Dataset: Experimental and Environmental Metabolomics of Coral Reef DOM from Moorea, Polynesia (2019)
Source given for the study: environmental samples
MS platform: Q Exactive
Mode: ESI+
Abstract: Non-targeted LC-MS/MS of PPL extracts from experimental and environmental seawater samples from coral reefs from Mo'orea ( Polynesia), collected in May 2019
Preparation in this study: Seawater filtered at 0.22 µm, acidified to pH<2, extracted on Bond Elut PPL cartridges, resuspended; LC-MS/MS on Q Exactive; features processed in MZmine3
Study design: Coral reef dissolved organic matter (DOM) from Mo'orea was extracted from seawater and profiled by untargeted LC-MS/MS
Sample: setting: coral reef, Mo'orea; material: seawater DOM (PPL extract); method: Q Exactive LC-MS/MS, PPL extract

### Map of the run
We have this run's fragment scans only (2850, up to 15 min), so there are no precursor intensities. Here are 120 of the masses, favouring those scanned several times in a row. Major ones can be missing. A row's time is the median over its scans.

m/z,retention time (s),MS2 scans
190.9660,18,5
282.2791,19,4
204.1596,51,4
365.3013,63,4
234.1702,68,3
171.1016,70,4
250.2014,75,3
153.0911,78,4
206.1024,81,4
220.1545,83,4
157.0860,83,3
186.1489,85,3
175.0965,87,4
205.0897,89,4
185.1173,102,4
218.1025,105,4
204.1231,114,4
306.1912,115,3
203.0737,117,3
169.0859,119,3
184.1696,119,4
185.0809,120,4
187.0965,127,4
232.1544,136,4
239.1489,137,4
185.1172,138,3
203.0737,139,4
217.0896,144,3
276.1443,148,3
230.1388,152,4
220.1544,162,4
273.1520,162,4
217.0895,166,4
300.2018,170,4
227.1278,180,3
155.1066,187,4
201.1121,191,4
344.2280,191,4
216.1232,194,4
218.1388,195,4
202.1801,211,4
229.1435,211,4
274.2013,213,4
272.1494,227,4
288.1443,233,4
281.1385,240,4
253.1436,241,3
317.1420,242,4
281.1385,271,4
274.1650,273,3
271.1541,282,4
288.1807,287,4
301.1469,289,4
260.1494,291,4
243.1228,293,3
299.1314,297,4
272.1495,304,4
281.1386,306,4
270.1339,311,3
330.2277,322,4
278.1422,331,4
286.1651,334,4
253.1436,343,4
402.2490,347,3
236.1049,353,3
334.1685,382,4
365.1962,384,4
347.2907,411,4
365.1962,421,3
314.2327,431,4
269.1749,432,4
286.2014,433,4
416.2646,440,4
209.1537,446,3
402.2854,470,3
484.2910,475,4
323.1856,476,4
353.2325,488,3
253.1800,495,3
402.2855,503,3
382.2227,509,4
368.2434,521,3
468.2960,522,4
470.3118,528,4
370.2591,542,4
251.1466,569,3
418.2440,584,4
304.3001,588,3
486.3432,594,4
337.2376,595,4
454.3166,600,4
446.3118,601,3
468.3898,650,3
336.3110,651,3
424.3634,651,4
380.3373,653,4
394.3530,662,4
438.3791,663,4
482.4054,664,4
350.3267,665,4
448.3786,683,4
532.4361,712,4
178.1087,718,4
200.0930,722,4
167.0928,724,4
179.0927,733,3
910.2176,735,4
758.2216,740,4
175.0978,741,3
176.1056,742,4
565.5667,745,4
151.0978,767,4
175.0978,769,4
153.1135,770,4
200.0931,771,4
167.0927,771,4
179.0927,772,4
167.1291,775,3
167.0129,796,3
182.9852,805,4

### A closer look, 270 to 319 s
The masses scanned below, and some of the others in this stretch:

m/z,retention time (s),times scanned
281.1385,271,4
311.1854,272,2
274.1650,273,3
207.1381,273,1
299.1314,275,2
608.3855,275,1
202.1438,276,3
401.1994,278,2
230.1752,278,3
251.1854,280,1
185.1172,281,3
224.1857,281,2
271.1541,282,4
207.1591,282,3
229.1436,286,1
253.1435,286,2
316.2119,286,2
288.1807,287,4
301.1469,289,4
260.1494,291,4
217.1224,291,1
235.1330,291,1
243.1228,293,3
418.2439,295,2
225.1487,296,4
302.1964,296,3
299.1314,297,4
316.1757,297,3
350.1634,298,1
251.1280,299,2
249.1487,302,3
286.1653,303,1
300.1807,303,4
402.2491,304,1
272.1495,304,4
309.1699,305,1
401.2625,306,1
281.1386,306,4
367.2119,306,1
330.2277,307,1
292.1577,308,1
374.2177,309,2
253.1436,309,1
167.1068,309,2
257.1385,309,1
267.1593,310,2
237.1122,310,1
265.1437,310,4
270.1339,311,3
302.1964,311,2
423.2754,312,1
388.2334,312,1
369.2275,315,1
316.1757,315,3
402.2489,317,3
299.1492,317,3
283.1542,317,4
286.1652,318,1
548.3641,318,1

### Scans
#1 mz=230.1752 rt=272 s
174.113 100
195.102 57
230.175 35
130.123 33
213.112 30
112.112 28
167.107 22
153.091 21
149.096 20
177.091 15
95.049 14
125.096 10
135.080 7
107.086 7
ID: Tentatively Icaridin, CCC(C)OC(=O)N1CCCCC1CCO or a related isomer (C12H23NO3, [M+H]+).
Peak assignments: 230.175: precursor; 174.113: C8H16NO3+ loss of C4H8; 153.091: C9H13O2+; 130.123: C7H16NO+; 112.112: C7H14N+; 107.086: C8H11+; 95.049: C6H7O+

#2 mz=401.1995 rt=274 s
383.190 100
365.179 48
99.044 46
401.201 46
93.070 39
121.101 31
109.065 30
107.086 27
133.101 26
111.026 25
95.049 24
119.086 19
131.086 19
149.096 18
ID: Ion C20H33O6S+, likely [M+H]+ of C20H32O6S; structure open.
Peak assignments: 401.201: precursor; 383.190: C20H31O5S+ loss of H2O; 365.179: C20H29O4S+ loss of 2 H2O; 131.086: C10H11+; 119.086: C9H11+; 111.026: C6H7S+; 109.065: C7H9O+; 107.086: C8H11+; 99.044: C5H7O2+; 95.049: C6H7O+; 93.070: C7H9+

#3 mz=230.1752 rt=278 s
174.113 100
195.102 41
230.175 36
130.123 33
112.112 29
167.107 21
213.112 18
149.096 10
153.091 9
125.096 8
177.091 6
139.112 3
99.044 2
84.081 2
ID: [M+H]+ of C12H23NO3, probably Icaridin, CCC(C)OC(=O)N1CCCCC1CCO. Likely class: Piperidines.
Peak assignments: 230.175: precursor; 174.113: C8H16NO3+ from *OC(=O)N1CCCCC1CCO; 153.091: C9H13O2+; 130.123: C7H16NO+ from *N1CCCCC1CCO; 112.112: C7H14N+
Ranked candidates for C12H23NO3 [M+H]+: Icaridin, CCC(C)OC(=O)N1CCCCC1CCO, p=0.78; something else, p=0.22

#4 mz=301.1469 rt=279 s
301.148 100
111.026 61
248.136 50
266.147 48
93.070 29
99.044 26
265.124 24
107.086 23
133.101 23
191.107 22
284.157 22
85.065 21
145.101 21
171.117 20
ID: Fragments with one fitting formula: 171.117 C13H15+, 107.086 C8H11+, 99.044 C5H7O2+, 93.070 C7H9+, 85.065 C5H9O+. No formula scored well. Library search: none.

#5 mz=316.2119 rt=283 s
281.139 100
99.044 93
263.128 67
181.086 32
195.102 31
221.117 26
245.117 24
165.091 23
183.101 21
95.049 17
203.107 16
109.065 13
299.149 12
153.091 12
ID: Ion formula probably C16H30NO5+. A better scan would help confirm this. Some main peaks are unassigned, so the spectrum may be mixed.

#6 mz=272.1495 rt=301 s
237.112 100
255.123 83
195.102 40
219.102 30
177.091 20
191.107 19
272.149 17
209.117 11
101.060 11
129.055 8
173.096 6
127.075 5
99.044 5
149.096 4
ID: Ion C13H22NO5+, likely [M+NH4]+ of C13H18O5; structure open.
Peak assignments: 272.149: precursor; 255.123: C13H19O5+ loss of NH3; 237.112: C13H17O4+ loss of H2O + NH3; 219.102: C13H15O3+ loss of 2 H2O + NH3; 209.117: C12H17O3+ loss of CH5NO2; 195.102: C11H15O3+ loss of C2H7NO2; 191.107: C12H15O2+; 177.091: C11H13O2+; 173.096: C12H13O+; 129.055: C6H9O3+; 127.075: C7H11O2+; 101.060: C5H9O2+; 99.044: C5H7O2+

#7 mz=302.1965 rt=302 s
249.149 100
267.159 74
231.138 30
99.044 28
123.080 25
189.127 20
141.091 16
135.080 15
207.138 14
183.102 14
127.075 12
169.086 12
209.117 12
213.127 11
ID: Ion formula C15H28NO5+; adduct and structure open.
Peak assignments: 267.159: C15H23O4+ loss of H2O + NH3; 249.149: C15H21O3+ loss of 2 H2O + NH3; 231.138: C15H19O2+; 213.127: C15H17O+; 209.117: C12H17O3+; 207.138: C13H19O2+; 189.127: C13H17O+; 183.102: C10H15O3+; 169.086: C9H13O3+; 141.091: C8H13O2+; 127.075: C7H11O2+; 99.044: C5H7O2+

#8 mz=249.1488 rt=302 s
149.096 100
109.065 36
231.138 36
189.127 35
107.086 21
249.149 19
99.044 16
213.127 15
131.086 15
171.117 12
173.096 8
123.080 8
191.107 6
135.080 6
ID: Ion formula C15H21O3+; adduct and structure open.
Peak assignments: 249.149: precursor; 231.138: C15H19O2+ loss of H2O; 213.127: C15H17O+ loss of 2 H2O; 191.107: C12H15O2+ loss of C3H6O; 189.127: C13H17O+ loss of C2H4O2; 173.096: C12H13O+ loss of C3H8O2; 171.117: C13H15+ loss of C2H6O3; 131.086: C10H11+; 109.065: C7H9O+; 107.086: C8H11+; 99.044: C5H7O2+

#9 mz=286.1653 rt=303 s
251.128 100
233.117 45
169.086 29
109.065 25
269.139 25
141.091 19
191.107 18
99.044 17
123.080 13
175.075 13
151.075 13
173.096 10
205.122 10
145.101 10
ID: Ion C14H24NO5+, likely [M+NH4]+ of C14H20O5; structure open.
Peak assignments: 269.139: C14H21O5+ loss of NH3; 251.128: C14H19O4+ loss of H2O + NH3; 233.117: C14H17O3+ loss of 2 H2O + NH3; 205.122: C13H17O2+; 191.107: C12H15O2+; 175.075: C11H11O2+; 173.096: C12H13O+; 169.086: C9H13O3+; 151.075: C9H11O2+; 141.091: C8H13O2+; 109.065: C7H9O+; 99.044: C5H7O2+

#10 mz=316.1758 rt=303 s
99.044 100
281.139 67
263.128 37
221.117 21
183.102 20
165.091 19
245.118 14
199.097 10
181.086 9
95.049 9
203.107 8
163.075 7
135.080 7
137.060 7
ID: Ion formula C15H26NO6+; adduct and structure open.
Peak assignments: 281.139: C15H21O5+ loss of H2O + NH3; 263.128: C15H19O4+ loss of 2 H2O + NH3; 245.118: C15H17O3+; 221.117: C13H17O3+; 203.107: C13H15O2+; 199.097: C10H15O4+; 183.102: C10H15O3+; 181.086: C10H13O3+; 163.075: C10H11O2+; 137.060: C8H9O2+; 99.044: C5H7O2+; 95.049: C6H7O+

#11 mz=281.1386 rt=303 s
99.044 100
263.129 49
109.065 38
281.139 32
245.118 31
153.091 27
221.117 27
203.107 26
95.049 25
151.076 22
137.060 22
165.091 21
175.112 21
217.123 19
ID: Ion formula C15H21O5+; adduct and structure open.
Peak assignments: 281.139: precursor; 263.129: C15H19O4+ loss of H2O; 245.118: C15H17O3+ loss of 2 H2O; 221.117: C13H17O3+ loss of C2H4O2; 217.123: C14H17O2+ loss of CH2O2 + H2O; 203.107: C13H15O2+ loss of C2H6O3; 175.112: C12H15O+; 153.091: C9H13O2+; 151.076: C9H11O2+; 137.060: C8H9O2+; 109.065: C7H9O+; 99.044: C5H7O2+; 95.049: C6H7O+

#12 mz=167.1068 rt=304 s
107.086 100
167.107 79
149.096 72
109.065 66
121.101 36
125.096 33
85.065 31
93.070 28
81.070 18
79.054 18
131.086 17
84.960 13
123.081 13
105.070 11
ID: Ion formula C10H15O2+; adduct and structure open.
Peak assignments: 131.086: C10H11+ loss of 2 H2O; 109.065: C7H9O+ loss of C3H6O; 107.086: C8H11+ loss of C2H4O2; 105.070: C8H9+ loss of C2H6O2; 93.070: C7H9+ loss of C3H6O2; 85.065: C5H9O+ loss of C5H6O; 81.070: C6H9+ loss of C4H6O2; 79.054: C6H7+ loss of C4H8O2

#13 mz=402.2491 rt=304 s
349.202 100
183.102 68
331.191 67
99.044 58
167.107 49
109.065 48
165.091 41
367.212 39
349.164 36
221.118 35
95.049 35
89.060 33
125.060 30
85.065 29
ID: Ion C20H36NO7+, likely [M+NH4]+ of C20H32O7; structure open.
Peak assignments: 367.212: C20H31O6+ loss of H2O + NH3; 349.202: C20H29O5+ loss of 2 H2O + NH3; 331.191: C20H27O4+; 221.118: C13H17O3+; 183.102: C10H15O3+; 125.060: C7H9O2+; 109.065: C7H9O+; 99.044: C5H7O2+; 95.049: C6H7O+; 89.060: C4H9O2+; 85.065: C5H9O+

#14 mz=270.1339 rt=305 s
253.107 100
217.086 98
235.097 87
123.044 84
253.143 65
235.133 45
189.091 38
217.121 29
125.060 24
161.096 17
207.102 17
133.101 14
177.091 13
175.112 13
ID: Ion C13H20NO5+, likely [M+NH4]+ of C13H16O5; structure open.
Peak assignments: 253.107: C13H17O5+ loss of NH3; 235.097: C13H15O4+ loss of H2O + NH3; 217.086: C13H13O3+ loss of 2 H2O + NH3; 207.102: C12H15O3+ loss of CH5NO2; 189.091: C12H13O2+; 177.091: C11H13O2+ loss of C2H7NO3; 175.112: C12H15O+ loss of CH5NO4; 161.096: C11H13O+; 125.060: C7H9O2+; 123.044: C7H7O2+

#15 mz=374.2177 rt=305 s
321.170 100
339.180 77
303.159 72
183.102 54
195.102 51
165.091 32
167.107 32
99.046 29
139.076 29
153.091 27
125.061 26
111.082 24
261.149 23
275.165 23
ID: Ion C18H32NO7+, likely [M+NH4]+ of C18H28O7; structure open.
Peak assignments: 339.180: C18H27O6+ loss of H2O + NH3; 321.170: C18H25O5+ loss of 2 H2O + NH3; 303.159: C18H23O4+; 275.165: C17H23O3+; 261.149: C16H21O3+; 195.102: C11H15O3+; 183.102: C10H15O3+; 153.091: C9H13O2+; 139.076: C8H11O2+

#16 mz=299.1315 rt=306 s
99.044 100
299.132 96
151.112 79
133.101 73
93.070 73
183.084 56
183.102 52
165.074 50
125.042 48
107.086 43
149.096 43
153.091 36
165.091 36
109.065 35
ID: Ion formula probably C15H23O4S+.
Peak assignments: 299.132: precursor; 183.102: C10H15O3+; 183.084: C10H15OS+; 165.074: C10H13S+; 153.091: C9H13O2+; 151.112: C10H15O+; 125.042: C7H9S+; 109.065: C7H9O+; 107.086: C8H11+; 99.044: C5H7O2+; 93.070: C7H9+

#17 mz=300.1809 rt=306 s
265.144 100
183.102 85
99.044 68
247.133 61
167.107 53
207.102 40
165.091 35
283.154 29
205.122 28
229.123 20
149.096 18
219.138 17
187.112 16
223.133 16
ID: Ion C15H26NO5+, likely [M+NH4]+ of C15H22O5; structure open.
Peak assignments: 283.154: C15H23O5+ loss of NH3; 265.144: C15H21O4+ loss of H2O + NH3; 247.133: C15H19O3+ loss of 2 H2O + NH3; 229.123: C15H17O2+; 223.133: C13H19O3+ loss of C2H7NO2; 219.138: C14H19O2+; 207.102: C12H15O3+; 205.122: C13H17O2+; 187.112: C13H15O+; 183.102: C10H15O3+; 99.044: C5H7O2+

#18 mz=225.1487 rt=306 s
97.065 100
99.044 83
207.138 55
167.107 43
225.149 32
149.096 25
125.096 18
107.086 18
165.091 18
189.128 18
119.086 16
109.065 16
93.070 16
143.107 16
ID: Ion C13H21O3+, likely [M+H]+ of C13H20O3; structure open.
Peak assignments: 225.149: precursor; 207.138: C13H19O2+ loss of H2O; 189.128: C13H17O+ loss of 2 H2O; 143.107: C8H15O2+ loss of C5H6O; 119.086: C9H11+; 109.065: C7H9O+; 107.086: C8H11+; 99.044: C5H7O2+; 97.065: C6H9O+; 93.070: C7H9+

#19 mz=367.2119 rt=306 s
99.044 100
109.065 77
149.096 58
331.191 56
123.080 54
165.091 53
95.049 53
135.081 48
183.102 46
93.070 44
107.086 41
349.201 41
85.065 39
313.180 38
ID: Ion formula C20H31O6+; adduct and structure open.
Peak assignments: 349.201: C20H29O5+ loss of H2O; 331.191: C20H27O4+ loss of 2 H2O; 313.180: C20H25O3+ loss of 3 H2O; 183.102: C10H15O3+; 109.065: C7H9O+; 107.086: C8H11+; 99.044: C5H7O2+; 95.049: C6H7O+; 93.070: C7H9+; 85.065: C5H9O+

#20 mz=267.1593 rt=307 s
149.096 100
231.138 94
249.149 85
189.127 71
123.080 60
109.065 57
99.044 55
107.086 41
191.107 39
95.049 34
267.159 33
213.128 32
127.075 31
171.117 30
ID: Ion formula C15H23O4+; adduct and structure open.
Peak assignments: 267.159: precursor; 249.149: C15H21O3+ loss of H2O; 231.138: C15H19O2+ loss of 2 H2O; 213.128: C15H17O+ loss of 3 H2O; 191.107: C12H15O2+ loss of C3H8O2; 189.127: C13H17O+ loss of C2H6O3; 171.117: C13H15+; 127.075: C7H11O2+; 109.065: C7H9O+; 107.086: C8H11+; 99.044: C5H7O2+; 95.049: C6H7O+

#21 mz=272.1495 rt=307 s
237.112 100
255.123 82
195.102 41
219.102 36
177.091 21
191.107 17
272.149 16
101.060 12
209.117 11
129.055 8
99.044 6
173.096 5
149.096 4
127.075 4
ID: Ion C13H22NO5+, likely [M+NH4]+ of C13H18O5; structure open.
Peak assignments: 272.149: precursor; 255.123: C13H19O5+ loss of NH3; 237.112: C13H17O4+ loss of H2O + NH3; 219.102: C13H15O3+ loss of 2 H2O + NH3; 209.117: C12H17O3+ loss of CH5NO2; 195.102: C11H15O3+ loss of C2H7NO2; 191.107: C12H15O2+; 177.091: C11H13O2+; 173.096: C12H13O+; 129.055: C6H9O3+; 127.075: C7H11O2+; 101.060: C5H9O2+; 99.044: C5H7O2+

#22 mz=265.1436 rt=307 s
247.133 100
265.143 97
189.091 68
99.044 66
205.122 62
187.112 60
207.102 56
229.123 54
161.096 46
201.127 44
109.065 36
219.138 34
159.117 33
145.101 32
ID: Ion formula C15H21O4+; adduct and structure open.
Peak assignments: 265.143: precursor; 247.133: C15H19O3+ loss of H2O; 229.123: C15H17O2+ loss of 2 H2O; 219.138: C14H19O2+ loss of CH2O2; 207.102: C12H15O3+ loss of C3H6O; 205.122: C13H17O2+ loss of C2H4O2; 201.127: C14H17O+ loss of CH2O2 + H2O; 189.091: C12H13O2+ loss of C3H8O2; 187.112: C13H15O+ loss of C2H6O3; 161.096: C11H13O+; 159.117: C12H15+; 109.065: C7H9O+; 99.044: C5H7O2+

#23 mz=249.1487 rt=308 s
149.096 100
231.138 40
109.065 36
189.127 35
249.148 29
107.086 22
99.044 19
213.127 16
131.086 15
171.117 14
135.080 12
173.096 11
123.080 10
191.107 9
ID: Ion formula C15H21O3+; adduct and structure open.
Peak assignments: 249.148: precursor; 231.138: C15H19O2+ loss of H2O; 213.127: C15H17O+ loss of 2 H2O; 191.107: C12H15O2+ loss of C3H6O; 189.127: C13H17O+ loss of C2H4O2; 173.096: C12H13O+ loss of C3H8O2; 171.117: C13H15+ loss of C2H6O3; 131.086: C10H11+; 109.065: C7H9O+; 107.086: C8H11+; 99.044: C5H7O2+

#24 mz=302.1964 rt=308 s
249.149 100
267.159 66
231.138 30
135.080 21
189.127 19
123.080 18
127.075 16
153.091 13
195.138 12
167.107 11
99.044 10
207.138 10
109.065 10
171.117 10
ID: Ion formula C15H28NO5+; adduct and structure open.
Peak assignments: 267.159: C15H23O4+ loss of H2O + NH3; 249.149: C15H21O3+ loss of 2 H2O + NH3; 231.138: C15H19O2+; 207.138: C13H19O2+; 195.138: C12H19O2+; 189.127: C13H17O+; 171.117: C13H15+; 153.091: C9H13O2+; 127.075: C7H11O2+; 109.065: C7H9O+; 99.044: C5H7O2+

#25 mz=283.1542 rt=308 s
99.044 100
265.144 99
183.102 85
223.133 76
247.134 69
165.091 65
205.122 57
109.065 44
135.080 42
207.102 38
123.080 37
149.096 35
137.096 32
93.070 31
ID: Ion formula C15H23O5+; adduct and structure open.
Peak assignments: 265.144: C15H21O4+ loss of H2O; 247.134: C15H19O3+ loss of 2 H2O; 223.133: C13H19O3+ loss of C2H4O2; 207.102: C12H15O3+ loss of C3H8O2; 205.122: C13H17O2+ loss of C2H6O3; 183.102: C10H15O3+; 137.096: C9H13O+; 109.065: C7H9O+; 99.044: C5H7O2+; 93.070: C7H9+

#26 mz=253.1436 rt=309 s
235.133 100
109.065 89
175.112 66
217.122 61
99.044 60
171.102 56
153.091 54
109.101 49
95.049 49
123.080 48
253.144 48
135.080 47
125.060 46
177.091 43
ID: Ion formula C14H21O4+; adduct and structure open.
Peak assignments: 253.144: precursor; 235.133: C14H19O3+ loss of H2O; 217.122: C14H17O2+ loss of 2 H2O; 177.091: C11H13O2+ loss of C3H8O2; 175.112: C12H15O+ loss of C2H6O3; 171.102: C9H15O3+ loss of C5H6O; 153.091: C9H13O2+; 125.060: C7H9O2+; 109.101: C8H13+; 109.065: C7H9O+; 99.044: C5H7O2+; 95.049: C6H7O+

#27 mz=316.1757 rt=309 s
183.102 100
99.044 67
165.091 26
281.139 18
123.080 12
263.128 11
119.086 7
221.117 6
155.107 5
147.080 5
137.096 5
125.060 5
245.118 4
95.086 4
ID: Ion formula C15H26NO6+; adduct and structure open.
Peak assignments: 281.139: C15H21O5+ loss of H2O + NH3; 263.128: C15H19O4+ loss of 2 H2O + NH3; 221.117: C13H17O3+; 183.102: C10H15O3+; 155.107: C9H15O2+; 147.080: C10H11O+; 137.096: C9H13O+; 125.060: C7H9O2+; 119.086: C9H11+; 99.044: C5H7O2+

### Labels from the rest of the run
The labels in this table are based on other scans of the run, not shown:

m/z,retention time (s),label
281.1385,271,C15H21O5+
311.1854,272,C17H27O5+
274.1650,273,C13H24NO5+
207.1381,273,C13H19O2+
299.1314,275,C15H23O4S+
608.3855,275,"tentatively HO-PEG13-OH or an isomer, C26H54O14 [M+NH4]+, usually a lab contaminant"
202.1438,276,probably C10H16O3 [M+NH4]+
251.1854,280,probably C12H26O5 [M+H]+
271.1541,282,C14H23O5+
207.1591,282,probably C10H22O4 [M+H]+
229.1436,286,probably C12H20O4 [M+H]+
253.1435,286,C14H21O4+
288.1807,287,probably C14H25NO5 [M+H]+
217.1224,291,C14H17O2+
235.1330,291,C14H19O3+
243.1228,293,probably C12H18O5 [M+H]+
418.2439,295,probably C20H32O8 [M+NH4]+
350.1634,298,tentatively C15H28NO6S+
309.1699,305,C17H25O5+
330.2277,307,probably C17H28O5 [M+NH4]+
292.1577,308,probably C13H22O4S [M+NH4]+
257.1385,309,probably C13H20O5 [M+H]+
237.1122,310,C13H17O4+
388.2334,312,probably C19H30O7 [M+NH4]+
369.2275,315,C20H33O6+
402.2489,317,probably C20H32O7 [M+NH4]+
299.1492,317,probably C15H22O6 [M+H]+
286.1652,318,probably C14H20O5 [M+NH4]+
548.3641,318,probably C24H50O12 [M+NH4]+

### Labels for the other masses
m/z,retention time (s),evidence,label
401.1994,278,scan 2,probably C20H32O6S [M+H]+
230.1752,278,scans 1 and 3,"likely Icaridin, C12H23NO3 [M+H]+"
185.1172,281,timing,probably [M+H]+ of the molecule that gives 202.1438 (C10H16O3)
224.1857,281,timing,probably [M+NH4]+ of the molecule that gives 207.1591 (C10H22O4)
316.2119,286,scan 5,tentatively C16H30NO5+ (the spectrum may be mixed)
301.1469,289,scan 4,unlabelled
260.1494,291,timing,probably [M+NH4]+ of the molecule that gives 243.1228 (C12H18O5)
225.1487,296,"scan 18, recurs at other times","probably C13H20O3 [M+H]+ (perhaps background, or a peak's tail)"
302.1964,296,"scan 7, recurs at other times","C15H28NO5+ (perhaps background, or a peak's tail)"
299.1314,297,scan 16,tentatively C15H23O4S+
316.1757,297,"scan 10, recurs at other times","C15H26NO6+ (perhaps background, or a peak's tail)"
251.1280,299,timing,probably [M+H-H2O]+ of the molecule that gives 286.1653 (C14H20O5)
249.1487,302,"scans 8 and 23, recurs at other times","C15H21O3+ (perhaps background, or a peak's tail)"
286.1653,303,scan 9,probably C14H20O5 [M+NH4]+
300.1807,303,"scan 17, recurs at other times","probably C15H22O5 [M+NH4]+ (perhaps background, or a peak's tail)"
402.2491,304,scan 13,probably C20H32O7 [M+NH4]+
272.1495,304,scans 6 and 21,probably C13H18O5 [M+NH4]+
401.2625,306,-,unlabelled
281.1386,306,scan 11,C15H21O5+
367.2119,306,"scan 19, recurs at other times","C20H31O6+ (perhaps background, or a peak's tail)"
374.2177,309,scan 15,probably C18H28O7 [M+NH4]+
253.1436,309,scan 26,C14H21O4+
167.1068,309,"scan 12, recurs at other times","C10H15O2+ (perhaps background, or a peak's tail)"
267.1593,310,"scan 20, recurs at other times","C15H23O4+ (perhaps background, or a peak's tail)"
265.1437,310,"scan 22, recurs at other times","C15H21O4+ (perhaps background, or a peak's tail)"
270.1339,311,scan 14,probably C13H16O5 [M+NH4]+
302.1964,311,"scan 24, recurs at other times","C15H28NO5+ (perhaps background, or a peak's tail)"
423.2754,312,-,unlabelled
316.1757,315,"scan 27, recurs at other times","C15H26NO6+ (perhaps background, or a peak's tail)"
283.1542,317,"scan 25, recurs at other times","C15H23O5+ (perhaps background, or a peak's tail)"

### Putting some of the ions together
- At 276 s, 2 masses probably come from one molecule, C10H16O3: 202.1438 [M+NH4]+ and 185.1172 [M+H]+.
- At 282 s, 2 masses probably come from one molecule, C10H22O4: 207.1591 [M+H]+ and 224.1857 [M+NH4]+.
- At 293 s, 2 masses probably come from one molecule, C12H18O5: 243.1228 [M+H]+ and 260.1494 [M+NH4]+.
- At 303 s, 2 masses probably come from one molecule, C14H20O5: 286.1653 [M+NH4]+ and 251.1280 [M+H-H2O]+.